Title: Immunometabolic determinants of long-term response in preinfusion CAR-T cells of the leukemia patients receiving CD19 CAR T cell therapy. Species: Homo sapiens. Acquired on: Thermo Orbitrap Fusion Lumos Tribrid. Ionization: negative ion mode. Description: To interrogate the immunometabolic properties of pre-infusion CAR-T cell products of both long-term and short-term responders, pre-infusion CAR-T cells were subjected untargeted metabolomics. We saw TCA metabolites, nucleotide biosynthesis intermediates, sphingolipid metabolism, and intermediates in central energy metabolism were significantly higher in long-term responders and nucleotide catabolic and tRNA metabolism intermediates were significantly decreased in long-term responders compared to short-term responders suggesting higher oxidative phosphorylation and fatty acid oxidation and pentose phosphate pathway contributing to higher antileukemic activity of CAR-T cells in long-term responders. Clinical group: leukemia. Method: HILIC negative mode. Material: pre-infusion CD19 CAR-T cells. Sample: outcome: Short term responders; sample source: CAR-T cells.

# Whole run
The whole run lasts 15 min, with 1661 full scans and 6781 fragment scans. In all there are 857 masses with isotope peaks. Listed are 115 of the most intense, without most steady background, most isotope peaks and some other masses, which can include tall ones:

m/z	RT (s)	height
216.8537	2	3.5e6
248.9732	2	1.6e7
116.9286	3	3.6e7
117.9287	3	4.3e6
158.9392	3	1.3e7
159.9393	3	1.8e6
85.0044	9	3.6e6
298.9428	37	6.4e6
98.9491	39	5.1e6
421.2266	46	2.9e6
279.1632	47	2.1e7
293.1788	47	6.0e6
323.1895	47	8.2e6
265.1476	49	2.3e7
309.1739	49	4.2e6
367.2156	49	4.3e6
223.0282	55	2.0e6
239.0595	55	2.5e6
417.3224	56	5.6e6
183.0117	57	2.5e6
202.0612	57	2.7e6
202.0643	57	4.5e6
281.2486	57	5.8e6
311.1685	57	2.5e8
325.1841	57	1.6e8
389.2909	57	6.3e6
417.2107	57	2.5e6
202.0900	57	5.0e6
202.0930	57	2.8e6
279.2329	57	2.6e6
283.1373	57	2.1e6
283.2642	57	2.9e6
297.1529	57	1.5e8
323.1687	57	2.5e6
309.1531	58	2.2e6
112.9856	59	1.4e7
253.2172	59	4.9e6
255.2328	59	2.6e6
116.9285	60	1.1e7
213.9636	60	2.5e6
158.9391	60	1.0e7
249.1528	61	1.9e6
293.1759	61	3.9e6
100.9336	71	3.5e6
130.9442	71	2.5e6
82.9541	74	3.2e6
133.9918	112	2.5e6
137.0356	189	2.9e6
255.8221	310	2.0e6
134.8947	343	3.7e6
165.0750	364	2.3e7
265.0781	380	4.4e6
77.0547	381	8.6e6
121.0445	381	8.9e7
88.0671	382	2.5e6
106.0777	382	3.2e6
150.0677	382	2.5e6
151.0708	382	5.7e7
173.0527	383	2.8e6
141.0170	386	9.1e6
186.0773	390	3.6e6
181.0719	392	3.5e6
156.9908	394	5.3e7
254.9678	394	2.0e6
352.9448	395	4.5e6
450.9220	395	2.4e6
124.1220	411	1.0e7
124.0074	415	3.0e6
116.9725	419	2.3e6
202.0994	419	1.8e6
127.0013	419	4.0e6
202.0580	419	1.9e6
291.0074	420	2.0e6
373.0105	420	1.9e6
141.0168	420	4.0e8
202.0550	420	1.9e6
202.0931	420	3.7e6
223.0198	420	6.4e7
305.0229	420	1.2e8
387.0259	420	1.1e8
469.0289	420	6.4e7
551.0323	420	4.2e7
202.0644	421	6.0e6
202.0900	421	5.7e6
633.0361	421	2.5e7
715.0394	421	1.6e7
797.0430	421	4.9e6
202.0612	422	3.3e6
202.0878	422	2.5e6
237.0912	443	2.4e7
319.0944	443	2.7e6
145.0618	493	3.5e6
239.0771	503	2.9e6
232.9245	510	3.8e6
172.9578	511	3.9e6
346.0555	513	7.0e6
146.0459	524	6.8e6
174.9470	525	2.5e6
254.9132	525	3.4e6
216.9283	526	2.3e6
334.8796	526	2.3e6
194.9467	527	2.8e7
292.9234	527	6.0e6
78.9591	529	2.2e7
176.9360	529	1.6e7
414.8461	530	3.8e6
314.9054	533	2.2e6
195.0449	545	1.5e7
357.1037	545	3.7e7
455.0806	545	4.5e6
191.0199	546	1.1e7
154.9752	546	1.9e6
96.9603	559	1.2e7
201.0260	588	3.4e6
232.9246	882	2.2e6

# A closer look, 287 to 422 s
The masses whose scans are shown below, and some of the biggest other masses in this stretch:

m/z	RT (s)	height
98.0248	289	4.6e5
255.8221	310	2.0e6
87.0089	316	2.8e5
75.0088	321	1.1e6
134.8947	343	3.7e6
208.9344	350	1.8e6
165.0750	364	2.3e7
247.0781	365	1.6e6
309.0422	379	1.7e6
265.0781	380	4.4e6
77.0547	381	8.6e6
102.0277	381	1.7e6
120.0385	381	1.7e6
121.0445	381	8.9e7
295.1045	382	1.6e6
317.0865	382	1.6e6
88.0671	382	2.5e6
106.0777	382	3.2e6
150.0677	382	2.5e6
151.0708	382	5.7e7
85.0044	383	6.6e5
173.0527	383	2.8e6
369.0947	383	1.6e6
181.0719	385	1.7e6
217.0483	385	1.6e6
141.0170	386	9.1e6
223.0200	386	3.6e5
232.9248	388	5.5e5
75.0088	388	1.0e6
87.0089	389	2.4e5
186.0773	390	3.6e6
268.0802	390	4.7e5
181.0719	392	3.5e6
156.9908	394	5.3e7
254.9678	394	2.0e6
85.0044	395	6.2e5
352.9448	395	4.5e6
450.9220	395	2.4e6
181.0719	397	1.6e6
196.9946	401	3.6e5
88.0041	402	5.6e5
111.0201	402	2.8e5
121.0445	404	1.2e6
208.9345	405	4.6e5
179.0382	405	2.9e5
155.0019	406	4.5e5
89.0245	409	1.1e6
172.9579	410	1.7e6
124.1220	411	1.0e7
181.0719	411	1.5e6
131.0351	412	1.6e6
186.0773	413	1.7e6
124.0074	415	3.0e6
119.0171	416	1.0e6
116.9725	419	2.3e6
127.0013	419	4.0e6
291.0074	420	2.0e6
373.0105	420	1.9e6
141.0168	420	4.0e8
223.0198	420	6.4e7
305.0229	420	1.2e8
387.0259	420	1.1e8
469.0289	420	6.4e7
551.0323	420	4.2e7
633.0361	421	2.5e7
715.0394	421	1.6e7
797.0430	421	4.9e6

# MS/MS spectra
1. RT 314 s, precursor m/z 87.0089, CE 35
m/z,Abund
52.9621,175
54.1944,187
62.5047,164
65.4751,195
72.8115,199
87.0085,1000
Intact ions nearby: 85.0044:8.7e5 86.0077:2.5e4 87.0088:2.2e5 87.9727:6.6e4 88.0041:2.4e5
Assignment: Composition C3H3O3-; not identified further. A better scan would help confirm this.

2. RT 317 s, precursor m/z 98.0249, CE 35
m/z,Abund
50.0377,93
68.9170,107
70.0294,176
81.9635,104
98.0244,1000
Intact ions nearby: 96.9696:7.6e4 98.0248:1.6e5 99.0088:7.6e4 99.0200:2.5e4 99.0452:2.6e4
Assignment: Ion C4H4NO2-, likely [M-H]- of C4H5NO2; structure open.

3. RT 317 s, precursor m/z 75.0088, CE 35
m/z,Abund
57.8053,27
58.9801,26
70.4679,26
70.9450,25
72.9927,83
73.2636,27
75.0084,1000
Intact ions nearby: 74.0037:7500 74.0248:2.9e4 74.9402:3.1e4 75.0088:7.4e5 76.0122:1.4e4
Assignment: Ion C2H3O3-, likely [M-H]- of C2H4O3; structure open.

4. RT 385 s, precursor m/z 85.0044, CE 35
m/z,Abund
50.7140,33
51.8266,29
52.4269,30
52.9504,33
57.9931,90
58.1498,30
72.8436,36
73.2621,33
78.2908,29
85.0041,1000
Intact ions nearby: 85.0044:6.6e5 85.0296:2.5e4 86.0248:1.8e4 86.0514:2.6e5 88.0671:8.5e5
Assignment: Composition C2HN2O2-; not identified further. A better scan would help confirm this.

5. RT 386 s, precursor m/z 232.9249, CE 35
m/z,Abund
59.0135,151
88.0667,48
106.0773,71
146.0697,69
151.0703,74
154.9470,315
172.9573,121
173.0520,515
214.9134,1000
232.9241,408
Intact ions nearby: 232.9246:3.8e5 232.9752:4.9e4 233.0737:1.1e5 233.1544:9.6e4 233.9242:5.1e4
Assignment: Likely inorganic or metal-containing ion. A better scan would help confirm this. Confidence 0.78.

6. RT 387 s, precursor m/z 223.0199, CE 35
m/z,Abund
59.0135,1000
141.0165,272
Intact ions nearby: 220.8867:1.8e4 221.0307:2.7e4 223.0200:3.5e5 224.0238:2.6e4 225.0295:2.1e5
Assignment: Likely salt cluster ion: C6H9O6Na2-. Confidence 0.97.

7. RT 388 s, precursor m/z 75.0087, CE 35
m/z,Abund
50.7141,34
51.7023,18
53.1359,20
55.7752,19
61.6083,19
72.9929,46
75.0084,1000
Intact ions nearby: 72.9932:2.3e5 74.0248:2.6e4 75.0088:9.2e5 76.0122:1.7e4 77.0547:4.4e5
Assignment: Composition C2H3O3-; not identified further. A better scan would help confirm this.

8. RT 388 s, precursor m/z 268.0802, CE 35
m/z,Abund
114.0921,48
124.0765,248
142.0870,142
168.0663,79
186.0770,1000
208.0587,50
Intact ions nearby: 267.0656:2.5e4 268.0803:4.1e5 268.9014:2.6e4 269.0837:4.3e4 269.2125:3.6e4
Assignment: Fragments with one fitting formula: 168.0663 C8H10NO3-, 142.0870 C7H12NO2-, 124.0765 C7H10NO-. No formula scored well. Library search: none.

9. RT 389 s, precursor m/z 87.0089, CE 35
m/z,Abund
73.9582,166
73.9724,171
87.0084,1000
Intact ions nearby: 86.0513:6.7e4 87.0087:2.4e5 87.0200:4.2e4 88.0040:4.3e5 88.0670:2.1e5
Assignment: Composition C3H3O3-; not identified further. A better scan would help confirm this.

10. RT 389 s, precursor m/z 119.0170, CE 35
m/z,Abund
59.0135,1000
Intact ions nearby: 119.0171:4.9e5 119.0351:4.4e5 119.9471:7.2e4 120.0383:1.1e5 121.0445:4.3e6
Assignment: Composition C4H7O2S-; not identified further. Another ion of the same compound would help confirm this. Confidence 0.95. The spectrum may be mixed.
Peak formulas, by exact mass: 59.0135 C2H3O2-

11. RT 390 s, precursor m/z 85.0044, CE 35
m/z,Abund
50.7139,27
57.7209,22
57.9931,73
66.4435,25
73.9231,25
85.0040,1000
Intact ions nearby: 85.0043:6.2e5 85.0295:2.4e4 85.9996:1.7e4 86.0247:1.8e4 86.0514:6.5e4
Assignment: Composition C2HN2O2-; not identified further. A better scan would help confirm this.

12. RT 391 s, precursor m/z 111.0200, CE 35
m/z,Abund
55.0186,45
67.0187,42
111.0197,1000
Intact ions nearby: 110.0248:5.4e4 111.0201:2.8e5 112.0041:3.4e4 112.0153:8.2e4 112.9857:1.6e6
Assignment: Ion C4H3N2O2-, likely [M-H]- of C4H4N2O2; structure open. A better scan would help confirm this. Confidence 0.88.
Peak formulas, by exact mass: 111.0197 precursor; 55.0186 C3H3O-
Possible structures for C4H4N2O2 [M-H]- (probability): 3H-imidazole-4-carboxylic acid, O=C(O)c1c[nH]cn1 31%; 3-nitro-3H-pyrrole, O=[N+]([O-])C1C=CN=C1 4%; 1H-pyrazole-5-carboxylic acid, O=C(O)c1cc[nH]n1 3%; something else 62%

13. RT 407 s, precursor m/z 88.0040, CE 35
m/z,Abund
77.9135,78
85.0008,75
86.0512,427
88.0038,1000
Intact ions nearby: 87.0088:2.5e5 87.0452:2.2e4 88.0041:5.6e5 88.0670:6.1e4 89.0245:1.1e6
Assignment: Composition C2H2NO3-; not identified further. A better scan would help confirm this.

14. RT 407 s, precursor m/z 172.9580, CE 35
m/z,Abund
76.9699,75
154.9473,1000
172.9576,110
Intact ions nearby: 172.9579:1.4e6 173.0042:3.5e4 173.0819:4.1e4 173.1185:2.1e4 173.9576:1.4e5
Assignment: Likely inorganic or metal-containing ion. Confidence 0.80.

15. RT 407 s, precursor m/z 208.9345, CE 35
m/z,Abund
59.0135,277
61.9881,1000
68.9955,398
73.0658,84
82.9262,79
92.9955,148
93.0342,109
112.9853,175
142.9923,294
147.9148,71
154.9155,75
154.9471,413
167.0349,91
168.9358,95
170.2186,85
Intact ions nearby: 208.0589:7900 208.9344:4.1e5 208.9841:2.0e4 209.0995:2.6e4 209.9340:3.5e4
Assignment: No formula scored well. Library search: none.

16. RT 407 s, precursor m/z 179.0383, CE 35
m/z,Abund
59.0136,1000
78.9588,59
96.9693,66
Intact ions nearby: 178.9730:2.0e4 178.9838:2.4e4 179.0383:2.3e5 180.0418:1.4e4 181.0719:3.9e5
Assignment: Best ion formula, uncertain: C6H11O4S-. Confidence 0.54.
Peak formulas, by exact mass: 59.0136 C2H3O2-

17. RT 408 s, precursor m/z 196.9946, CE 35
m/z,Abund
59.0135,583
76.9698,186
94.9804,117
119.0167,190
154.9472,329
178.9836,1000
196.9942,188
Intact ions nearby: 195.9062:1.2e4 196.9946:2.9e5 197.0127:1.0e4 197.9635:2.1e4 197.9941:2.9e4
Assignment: Losses from the precursor: H2O to 178.9836, C3H6 to 154.9472. Formula candidates: C5H9O4S2-, score 0.86. If right, neutral C5H10O4S2, [M-H]-. Under C5H9O4S2-: fragments: 178.9836 C5H7O3S2-, 154.9472 C2H3O4S2-, 119.0167 C4H7O2S-, 94.9804 CH3O3S-, 76.9698 CHO2S-, 59.0135 C2H3O2-. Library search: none.

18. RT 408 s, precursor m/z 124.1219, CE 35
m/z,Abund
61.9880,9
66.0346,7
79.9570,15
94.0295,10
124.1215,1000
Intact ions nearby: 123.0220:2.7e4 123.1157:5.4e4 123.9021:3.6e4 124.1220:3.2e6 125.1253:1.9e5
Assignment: Likely inorganic or metal-containing ion. A better scan would help confirm this. Confidence 0.78.

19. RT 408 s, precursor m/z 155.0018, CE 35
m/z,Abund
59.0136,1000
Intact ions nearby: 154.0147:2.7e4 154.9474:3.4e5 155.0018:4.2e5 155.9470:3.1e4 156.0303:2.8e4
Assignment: Best ion formula, uncertain: C3H7O5S-. A better scan would help confirm this. Confidence 0.87. The spectrum may be mixed.
Peak formulas, by exact mass: 59.0136 C2H3O2-

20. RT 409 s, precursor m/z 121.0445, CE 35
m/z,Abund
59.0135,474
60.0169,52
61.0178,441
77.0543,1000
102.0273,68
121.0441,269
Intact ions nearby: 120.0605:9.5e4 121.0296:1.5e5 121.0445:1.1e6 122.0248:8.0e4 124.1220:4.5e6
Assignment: Losses from the precursor: CO2 to 77.0543. No formula scored well. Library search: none.

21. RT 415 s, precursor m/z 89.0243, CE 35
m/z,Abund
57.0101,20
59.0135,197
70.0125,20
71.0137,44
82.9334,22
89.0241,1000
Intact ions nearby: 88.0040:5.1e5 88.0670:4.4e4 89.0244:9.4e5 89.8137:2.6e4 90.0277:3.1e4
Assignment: Composition C3H5O3-; not identified further. May be an in-source fragment. Confidence 1.00.
Peak formulas, by exact mass: 89.0241 precursor; 71.0137 C3H3O2-; 59.0135 C2H3O2-

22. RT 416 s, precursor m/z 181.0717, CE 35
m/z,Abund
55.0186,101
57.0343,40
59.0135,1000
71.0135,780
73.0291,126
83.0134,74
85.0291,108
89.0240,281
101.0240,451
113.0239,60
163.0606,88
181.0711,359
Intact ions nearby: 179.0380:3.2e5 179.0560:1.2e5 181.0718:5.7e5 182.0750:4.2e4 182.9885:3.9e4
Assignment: Level 3: C6H14O6 | [M-H]- | Mannitol or isomer | OCC(O)C(O)C(O)C(O)CO Regioisomers cannot be ruled out by MS2. Belongs to Organooxygen compounds.
Peak formulas, by exact mass: 181.0711 precursor; 163.0606 C6H11O5-; 113.0239 C5H5O3-; 101.0240 C4H5O3-; 89.0240 C3H5O3-; 85.0291 C4H5O2-; 83.0134 C4H3O2-; 73.0291 C3H5O2-; 71.0135 C3H3O2-; 59.0135 C2H3O2-; 57.0343 C3H5O-; 55.0186 C3H3O-

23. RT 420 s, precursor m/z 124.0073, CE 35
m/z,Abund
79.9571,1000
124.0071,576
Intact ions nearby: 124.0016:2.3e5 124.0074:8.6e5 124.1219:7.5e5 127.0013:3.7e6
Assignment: C2H7NO3S, seen as [M-H]-; assigned to Taurine, NCCS(=O)(=O)O. Confidence 0.97. Class: Organic sulfonic acids and derivatives.
Possible structures for C2H7NO3S [M-H]- (probability): Taurine, NCCS(=O)(=O)O 97%; something else 3%

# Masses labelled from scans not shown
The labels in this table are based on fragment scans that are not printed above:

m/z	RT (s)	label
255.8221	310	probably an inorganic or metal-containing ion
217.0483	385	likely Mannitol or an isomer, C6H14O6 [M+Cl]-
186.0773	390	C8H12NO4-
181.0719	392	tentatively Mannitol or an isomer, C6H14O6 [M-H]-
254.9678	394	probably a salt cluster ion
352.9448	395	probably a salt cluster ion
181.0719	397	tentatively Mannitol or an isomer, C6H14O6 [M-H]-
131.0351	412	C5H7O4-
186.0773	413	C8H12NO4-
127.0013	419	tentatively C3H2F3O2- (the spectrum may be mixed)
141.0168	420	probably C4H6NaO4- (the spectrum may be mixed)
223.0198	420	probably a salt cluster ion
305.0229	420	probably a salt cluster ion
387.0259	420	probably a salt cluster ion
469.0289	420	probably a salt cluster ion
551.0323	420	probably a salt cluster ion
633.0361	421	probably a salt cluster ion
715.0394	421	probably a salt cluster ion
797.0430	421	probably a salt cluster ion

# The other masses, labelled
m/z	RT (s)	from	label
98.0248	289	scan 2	probably C4H5NO2 [M-H]-
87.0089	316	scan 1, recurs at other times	probably C3H3O3- (perhaps background, or a peak's tail)
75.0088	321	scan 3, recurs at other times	probably C2H4O3 [M-H]- (perhaps background, or a peak's tail)
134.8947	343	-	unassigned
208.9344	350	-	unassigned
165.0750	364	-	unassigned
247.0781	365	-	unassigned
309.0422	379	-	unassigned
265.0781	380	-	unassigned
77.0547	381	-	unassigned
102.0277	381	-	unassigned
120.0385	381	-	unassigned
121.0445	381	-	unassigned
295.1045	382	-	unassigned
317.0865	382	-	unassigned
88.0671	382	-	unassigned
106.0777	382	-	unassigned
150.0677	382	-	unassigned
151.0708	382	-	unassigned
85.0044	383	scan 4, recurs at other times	probably C2HN2O2- (perhaps background, or a peak's tail)
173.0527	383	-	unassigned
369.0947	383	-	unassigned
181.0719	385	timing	probably [M-H]- of the molecule that gives 217.0483 (likely Mannitol or an isomer)
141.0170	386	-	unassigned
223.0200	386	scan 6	probably a salt cluster ion
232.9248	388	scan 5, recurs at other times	probably an inorganic or metal-containing ion (perhaps background, or a peak's tail)
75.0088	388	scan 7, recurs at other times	probably C2H3O3- (perhaps background, or a peak's tail)
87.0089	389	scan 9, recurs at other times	probably C3H3O3- (perhaps background, or a peak's tail)
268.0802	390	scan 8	unassigned
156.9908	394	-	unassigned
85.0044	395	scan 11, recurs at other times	probably C2HN2O2- (perhaps background, or a peak's tail)
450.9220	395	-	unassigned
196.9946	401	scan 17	unassigned
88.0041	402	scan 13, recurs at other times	probably C2H2NO3- (perhaps background, or a peak's tail)
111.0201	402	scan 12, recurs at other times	probably C4H4N2O2 [M-H]- (perhaps background, or a peak's tail)
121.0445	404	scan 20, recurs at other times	unassigned (perhaps background, or a peak's tail)
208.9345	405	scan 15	unassigned
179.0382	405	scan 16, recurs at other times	tentatively C6H11O4S- (perhaps background, or a peak's tail)
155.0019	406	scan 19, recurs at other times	tentatively C3H7O5S- (the spectrum may be mixed) (perhaps background, or a peak's tail)
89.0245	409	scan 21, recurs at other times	C3H5O3- (perhaps background, or a peak's tail)
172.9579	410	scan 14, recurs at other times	probably an inorganic or metal-containing ion (perhaps background, or a peak's tail)
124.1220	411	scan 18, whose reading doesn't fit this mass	unassigned
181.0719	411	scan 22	tentatively Mannitol or an isomer, C6H14O6 [M-H]-
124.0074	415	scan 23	Taurine, C2H7NO3S [M-H]-
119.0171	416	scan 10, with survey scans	probably an isotope peak of 117.0194, and not the ion that its scan alone suggests
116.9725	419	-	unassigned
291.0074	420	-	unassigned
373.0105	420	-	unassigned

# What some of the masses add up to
- At 385 s, 2 masses probably come from one molecule, likely Mannitol or an isomer (C6H14O6): 217.0483 [M+Cl]- and 181.0719 [M-H]-.